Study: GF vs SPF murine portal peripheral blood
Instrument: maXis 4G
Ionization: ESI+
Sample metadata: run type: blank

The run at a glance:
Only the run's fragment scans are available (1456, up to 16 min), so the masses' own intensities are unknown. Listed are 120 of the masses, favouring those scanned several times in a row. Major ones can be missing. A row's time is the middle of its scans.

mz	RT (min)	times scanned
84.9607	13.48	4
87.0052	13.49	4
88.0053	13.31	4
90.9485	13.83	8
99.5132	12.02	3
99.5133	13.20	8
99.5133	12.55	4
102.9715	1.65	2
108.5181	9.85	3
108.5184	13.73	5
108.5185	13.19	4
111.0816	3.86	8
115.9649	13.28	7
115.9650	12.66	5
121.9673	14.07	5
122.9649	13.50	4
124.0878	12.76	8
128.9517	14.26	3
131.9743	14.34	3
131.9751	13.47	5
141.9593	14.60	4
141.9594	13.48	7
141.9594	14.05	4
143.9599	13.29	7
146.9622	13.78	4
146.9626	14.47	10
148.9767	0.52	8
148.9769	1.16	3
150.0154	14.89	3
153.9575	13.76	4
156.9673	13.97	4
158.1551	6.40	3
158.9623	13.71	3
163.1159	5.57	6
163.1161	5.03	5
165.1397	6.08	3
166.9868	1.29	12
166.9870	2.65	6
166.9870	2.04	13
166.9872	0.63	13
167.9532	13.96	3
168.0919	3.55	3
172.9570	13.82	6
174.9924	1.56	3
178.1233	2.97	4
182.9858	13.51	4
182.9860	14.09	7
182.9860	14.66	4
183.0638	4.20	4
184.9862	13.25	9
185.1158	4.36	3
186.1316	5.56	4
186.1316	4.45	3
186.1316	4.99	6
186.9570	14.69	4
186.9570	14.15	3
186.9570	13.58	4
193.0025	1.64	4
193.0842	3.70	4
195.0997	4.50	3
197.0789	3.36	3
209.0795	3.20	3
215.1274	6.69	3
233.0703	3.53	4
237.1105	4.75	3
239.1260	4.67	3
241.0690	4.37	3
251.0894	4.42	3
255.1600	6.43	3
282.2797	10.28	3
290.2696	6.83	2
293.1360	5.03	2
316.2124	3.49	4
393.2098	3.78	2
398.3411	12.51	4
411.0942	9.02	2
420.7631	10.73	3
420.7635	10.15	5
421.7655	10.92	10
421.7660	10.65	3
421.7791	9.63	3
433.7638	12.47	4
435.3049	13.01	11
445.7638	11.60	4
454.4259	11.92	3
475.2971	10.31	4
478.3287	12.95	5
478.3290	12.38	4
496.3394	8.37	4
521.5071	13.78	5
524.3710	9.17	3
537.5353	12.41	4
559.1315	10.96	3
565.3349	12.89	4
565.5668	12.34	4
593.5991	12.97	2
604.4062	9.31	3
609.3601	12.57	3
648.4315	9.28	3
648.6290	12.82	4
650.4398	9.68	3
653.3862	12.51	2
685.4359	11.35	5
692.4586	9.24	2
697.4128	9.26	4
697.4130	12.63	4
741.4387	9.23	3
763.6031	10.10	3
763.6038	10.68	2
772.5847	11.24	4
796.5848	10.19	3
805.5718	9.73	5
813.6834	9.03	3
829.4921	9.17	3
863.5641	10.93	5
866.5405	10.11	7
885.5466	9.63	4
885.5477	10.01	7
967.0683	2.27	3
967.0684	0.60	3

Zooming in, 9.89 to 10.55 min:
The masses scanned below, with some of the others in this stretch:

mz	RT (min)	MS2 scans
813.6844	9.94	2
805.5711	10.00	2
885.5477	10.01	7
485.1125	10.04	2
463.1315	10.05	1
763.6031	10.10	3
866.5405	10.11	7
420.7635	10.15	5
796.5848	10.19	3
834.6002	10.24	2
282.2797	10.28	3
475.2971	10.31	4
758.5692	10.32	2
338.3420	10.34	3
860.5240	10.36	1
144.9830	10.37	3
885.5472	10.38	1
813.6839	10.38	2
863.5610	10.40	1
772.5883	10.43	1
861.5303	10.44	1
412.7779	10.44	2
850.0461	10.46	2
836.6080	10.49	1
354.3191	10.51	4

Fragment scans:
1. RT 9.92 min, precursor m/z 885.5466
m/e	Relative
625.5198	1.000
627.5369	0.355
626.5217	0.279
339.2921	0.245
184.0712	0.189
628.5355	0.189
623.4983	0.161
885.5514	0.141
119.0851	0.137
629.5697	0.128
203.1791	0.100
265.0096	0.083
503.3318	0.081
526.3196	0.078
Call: Likely the lipid PI 38:5 (C47H81O13P, [M+H]+). Confidence 0.74.
Fragment ions:
- 885.5514: C47H82O13P+ (precursor)
- 627.5369: C41H71O4+
- 503.3318: C30H48O4P+
- 339.2921: C21H39O3+

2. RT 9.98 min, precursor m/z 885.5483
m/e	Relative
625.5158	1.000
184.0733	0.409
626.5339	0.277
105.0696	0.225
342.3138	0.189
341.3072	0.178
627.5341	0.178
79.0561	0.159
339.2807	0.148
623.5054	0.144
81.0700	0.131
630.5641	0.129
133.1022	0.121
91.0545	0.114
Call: No confident formula. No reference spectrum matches.

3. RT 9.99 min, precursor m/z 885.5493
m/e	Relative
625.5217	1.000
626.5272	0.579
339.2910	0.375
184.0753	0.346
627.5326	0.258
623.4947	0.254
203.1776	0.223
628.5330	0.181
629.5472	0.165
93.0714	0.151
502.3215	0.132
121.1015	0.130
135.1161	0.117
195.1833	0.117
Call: No confident formula. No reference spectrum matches.

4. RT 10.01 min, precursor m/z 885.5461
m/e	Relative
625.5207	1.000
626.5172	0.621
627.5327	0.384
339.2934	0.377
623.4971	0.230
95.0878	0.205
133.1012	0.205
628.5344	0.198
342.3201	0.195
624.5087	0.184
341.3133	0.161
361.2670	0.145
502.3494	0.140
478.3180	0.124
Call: A weak lead: PI 38:5, C47H81O13P, [M+H]+. Confidence 0.57.
Fragment ions:
- 339.2934: C21H39O3+
- 133.1012: C10H13+

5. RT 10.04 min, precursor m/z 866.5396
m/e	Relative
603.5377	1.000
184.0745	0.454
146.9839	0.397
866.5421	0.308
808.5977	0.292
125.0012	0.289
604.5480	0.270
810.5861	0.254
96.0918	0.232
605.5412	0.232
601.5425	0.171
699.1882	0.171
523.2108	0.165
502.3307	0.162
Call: No confident formula. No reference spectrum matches.

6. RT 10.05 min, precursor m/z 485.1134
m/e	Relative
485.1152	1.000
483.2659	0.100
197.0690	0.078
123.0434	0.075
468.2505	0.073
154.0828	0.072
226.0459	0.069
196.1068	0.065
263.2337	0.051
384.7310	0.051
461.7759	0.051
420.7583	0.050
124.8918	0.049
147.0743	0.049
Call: Best ion formula, uncertain: C23H21F3N2NaO3S+. Another ion of the same compound would help confirm this. Confidence 0.62.
Fragment ions:
- 485.1152: C23H21F3N2NaO3S+ (precursor)
- 197.0690: C10H10N2NaO+
- 196.1068: C12H14F2+•
- 147.0743: C6H9F2N2+

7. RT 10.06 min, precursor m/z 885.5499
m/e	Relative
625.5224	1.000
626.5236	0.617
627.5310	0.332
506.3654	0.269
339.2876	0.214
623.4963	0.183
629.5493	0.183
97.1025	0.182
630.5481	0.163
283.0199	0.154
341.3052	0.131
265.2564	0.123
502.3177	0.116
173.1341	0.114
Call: Ion C47H82O13P+, likely [M+H]+ of C47H81O13P; structure open. Confidence 0.77.
Fragment ions:
- 506.3654: C30H50O6+•
- 502.3177: C26H46O9+•
- 341.3052: C21H41O3+
- 173.1341: C13H17+
- 97.1025: C7H13+

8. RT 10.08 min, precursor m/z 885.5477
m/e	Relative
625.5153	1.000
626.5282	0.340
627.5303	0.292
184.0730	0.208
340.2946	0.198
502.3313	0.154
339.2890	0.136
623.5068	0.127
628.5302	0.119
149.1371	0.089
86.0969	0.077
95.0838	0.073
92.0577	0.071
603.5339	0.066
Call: Likely the lipid PI 38:5 (C47H81O13P, [M+H]+). Confidence 0.74.
Fragment ions:
- 626.5282: C41H70O4+•

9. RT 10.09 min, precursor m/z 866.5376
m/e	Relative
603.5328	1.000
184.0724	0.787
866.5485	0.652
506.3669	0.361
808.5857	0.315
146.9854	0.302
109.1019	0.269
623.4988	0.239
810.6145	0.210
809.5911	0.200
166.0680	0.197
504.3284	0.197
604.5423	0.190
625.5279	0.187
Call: No confident formula. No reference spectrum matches.

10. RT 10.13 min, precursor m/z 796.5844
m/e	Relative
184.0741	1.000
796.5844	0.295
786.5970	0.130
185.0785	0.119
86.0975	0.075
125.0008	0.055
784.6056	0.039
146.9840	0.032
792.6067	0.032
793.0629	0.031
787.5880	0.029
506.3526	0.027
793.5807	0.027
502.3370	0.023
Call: Best ion formula, uncertain: C45H83NO8P+.
Fragment ions:
- 796.5844: C45H83NO8P+ (precursor)
- 184.0741: C5H15NO4P+
- 125.0008: C2H6O4P+
- 86.0975: C5H12N+

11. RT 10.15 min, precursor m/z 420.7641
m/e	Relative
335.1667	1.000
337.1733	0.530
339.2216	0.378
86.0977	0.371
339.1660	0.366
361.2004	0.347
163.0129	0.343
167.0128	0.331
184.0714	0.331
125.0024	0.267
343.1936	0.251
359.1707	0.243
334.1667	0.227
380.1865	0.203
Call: No confident formula. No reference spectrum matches.

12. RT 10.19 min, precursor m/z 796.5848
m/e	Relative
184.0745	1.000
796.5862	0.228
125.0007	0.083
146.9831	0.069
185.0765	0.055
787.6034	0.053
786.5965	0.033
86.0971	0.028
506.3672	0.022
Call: Best ion formula, uncertain: C45H83NO8P+.
Fragment ions:
- 796.5862: C45H83NO8P+ (precursor)
- 184.0745: C5H15NO4P+
- 125.0007: C2H6O4P+

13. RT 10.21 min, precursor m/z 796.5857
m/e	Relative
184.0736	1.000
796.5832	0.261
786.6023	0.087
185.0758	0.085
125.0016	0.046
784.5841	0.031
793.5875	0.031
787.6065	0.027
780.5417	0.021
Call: Ion formula C45H83NO8P+; adduct and structure open. Confidence 0.99.
Fragment ions:
- 796.5832: C45H83NO8P+ (precursor)
- 184.0736: C5H15NO4P+
- 125.0016: C2H6O4P+

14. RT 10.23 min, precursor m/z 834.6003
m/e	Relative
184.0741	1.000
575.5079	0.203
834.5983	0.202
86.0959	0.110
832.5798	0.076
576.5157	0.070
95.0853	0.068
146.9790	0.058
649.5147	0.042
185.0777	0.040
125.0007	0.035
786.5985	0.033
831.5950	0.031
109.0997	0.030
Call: Likely the lipid PC 40:6 (C48H84NO8P, [M+H]+). Confidence 0.74.
Fragment ions:
- 834.5983: C48H85NO8P+ (precursor)
- 575.5079: C37H67O4+
- 184.0741: C5H15NO4P+
- 95.0853: C7H11+

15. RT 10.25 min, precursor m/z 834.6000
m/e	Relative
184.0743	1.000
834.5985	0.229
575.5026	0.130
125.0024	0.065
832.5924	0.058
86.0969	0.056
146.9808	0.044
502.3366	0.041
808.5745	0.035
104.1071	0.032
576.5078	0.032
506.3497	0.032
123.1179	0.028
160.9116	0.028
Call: Lipid PC 40:6 (C48H84NO8P, [M+H]+); chains and positions are not fixed. Confidence 0.91.
Fragment ions:
- 834.5985: C48H85NO8P+ (precursor)
- 184.0743: C5H15NO4P+
- 86.0969: C5H12N+

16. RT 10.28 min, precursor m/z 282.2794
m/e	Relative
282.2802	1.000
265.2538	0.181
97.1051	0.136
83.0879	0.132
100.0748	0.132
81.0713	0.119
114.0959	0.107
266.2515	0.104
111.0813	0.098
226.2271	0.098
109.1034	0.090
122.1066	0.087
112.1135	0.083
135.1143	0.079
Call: Ion formula C18H36NO+; adduct and structure open.

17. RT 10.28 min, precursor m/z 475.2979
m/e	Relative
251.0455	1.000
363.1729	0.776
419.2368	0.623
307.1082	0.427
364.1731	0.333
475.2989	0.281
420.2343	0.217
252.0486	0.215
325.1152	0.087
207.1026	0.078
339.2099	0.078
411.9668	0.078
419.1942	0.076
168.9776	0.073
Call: Best ion formula, uncertain: C28H44O4P+.

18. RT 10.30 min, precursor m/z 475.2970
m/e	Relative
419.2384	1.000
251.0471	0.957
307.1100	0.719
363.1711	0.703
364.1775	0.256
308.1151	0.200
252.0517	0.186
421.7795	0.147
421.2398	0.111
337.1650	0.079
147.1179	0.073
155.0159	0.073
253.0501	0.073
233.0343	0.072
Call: Ion C28H44O4P+, likely [M+H]+ of C28H43O4P; structure open. Confidence 0.85. Likely class: Organic phosphoric acids and derivatives.
Fragment ions:
- 419.2384: C24H36O4P+
- 307.1100: C16H20O4P+
- 251.0471: C12H12O4P+
- 147.1179: C11H15+

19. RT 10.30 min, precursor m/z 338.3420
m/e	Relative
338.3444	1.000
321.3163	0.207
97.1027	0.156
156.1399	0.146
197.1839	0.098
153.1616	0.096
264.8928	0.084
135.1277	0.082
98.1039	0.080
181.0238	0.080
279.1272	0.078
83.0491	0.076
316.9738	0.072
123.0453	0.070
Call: Best ion formula, uncertain: C22H44NO+.

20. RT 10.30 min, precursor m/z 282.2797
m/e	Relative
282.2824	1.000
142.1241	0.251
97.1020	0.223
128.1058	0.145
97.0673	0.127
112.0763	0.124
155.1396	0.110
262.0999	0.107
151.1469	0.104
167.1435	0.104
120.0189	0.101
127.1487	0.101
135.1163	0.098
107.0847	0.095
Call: Best ion formula, uncertain: C18H36NO+.

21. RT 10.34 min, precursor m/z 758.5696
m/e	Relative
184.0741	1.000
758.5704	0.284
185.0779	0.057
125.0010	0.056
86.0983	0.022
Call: A weak lead: PC 34:2, C42H80NO8P, [M+H]+. Confidence 0.54.
Fragment ions:
- 758.5704: C42H81NO8P+ (precursor)
- 184.0741: C5H15NO4P+
- 125.0010: C2H6O4P+

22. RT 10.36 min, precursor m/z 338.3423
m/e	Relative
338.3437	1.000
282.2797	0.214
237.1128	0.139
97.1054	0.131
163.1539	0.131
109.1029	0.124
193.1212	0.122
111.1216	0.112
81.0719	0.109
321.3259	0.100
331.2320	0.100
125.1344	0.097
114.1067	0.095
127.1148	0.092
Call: Best ion formula, uncertain: C22H44NO+.

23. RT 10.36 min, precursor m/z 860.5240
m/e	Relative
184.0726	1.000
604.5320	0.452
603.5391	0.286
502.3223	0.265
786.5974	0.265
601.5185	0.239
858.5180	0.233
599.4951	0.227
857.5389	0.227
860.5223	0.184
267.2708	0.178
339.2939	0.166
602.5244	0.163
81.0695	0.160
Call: No confident formula. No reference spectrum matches.

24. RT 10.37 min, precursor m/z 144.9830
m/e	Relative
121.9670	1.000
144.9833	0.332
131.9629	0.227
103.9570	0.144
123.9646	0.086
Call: Reads as inorganic or metal-containing ion. A better scan would help confirm this. Confidence 0.59.

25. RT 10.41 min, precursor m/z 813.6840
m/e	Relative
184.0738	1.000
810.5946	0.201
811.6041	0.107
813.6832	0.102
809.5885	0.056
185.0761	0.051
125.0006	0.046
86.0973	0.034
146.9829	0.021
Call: Ion C47H94N2O6P+, likely [M+H]+ of C47H93N2O6P; structure open. Confidence 0.94. Likely class: Sphingolipids.
Fragment ions:
- 813.6832: C47H94N2O6P+ (precursor)
- 184.0738: C5H15NO4P+
- 125.0006: C2H6O4P+

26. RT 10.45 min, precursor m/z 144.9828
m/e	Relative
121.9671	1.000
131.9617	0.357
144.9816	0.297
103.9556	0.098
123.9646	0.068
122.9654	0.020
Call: Best ion formula, uncertain: C5H2N2NaS+. The call may need more than this one scan. Much of the strong signal is not assigned to this ion.

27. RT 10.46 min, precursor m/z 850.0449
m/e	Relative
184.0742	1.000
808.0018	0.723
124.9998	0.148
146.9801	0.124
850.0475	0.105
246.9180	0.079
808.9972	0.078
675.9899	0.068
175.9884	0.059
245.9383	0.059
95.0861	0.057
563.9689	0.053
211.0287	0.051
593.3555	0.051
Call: Neutral losses: C3H6 to 808.0018. No confident formula. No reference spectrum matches.

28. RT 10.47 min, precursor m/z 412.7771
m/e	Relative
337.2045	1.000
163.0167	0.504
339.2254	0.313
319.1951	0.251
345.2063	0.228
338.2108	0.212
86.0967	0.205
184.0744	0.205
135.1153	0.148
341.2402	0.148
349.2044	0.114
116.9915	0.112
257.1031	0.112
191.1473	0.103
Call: No confident formula. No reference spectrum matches.

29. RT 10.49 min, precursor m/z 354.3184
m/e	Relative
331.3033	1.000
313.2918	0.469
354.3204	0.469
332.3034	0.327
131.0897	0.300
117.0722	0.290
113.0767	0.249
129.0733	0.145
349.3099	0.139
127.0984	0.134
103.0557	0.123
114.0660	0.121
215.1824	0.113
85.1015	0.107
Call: No confident formula. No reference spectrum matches.

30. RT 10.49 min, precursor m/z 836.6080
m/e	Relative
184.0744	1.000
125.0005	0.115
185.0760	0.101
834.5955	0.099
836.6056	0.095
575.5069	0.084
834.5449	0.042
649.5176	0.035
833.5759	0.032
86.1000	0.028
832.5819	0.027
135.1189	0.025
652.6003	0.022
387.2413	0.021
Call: A weak lead: PC 40:6, C48H84NO8P, [M+H]+. What was isolated is the M+2 isotope of that ion. Confidence 0.57.

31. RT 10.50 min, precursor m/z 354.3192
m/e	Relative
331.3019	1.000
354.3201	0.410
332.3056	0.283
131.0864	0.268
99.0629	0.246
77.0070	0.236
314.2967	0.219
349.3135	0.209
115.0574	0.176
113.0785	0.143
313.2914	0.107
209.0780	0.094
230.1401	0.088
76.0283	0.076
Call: No confident formula. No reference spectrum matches.

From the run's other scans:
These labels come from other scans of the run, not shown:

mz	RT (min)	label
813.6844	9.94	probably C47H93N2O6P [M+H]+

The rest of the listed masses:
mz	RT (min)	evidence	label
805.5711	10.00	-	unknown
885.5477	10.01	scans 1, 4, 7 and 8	likely PI 38:5, C47H81O13P [M+H]+
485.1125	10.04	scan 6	tentatively C23H21F3N2NaO3S+
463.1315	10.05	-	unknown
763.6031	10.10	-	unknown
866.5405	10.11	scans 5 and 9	unknown
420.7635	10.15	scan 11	unknown
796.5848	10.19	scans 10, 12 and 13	tentatively C45H83NO8P+
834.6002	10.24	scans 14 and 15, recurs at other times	likely PC 40:6, C48H84NO8P [M+H]+ (perhaps background, or a peak's tail)
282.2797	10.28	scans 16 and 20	probably C18H36NO+
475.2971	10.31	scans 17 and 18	probably C28H43O4P [M+H]+
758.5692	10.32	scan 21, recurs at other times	tentatively PC 34:2, C42H80NO8P [M+H]+ (perhaps background, or a peak's tail)
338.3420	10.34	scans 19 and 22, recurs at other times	tentatively C22H44NO+ (perhaps background, or a peak's tail)
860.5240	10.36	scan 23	unknown
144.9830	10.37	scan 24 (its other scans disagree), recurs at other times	probably an inorganic or metal-containing ion (perhaps background, or a peak's tail)
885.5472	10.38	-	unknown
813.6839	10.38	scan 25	probably C47H93N2O6P [M+H]+
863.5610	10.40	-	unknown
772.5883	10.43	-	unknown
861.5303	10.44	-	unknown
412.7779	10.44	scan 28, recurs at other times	unknown (perhaps background, or a peak's tail)
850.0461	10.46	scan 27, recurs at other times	unknown (perhaps background, or a peak's tail)
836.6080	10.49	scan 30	perhaps an isotope peak of C48H85NO8P+
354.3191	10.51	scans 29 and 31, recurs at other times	unknown (perhaps background, or a peak's tail)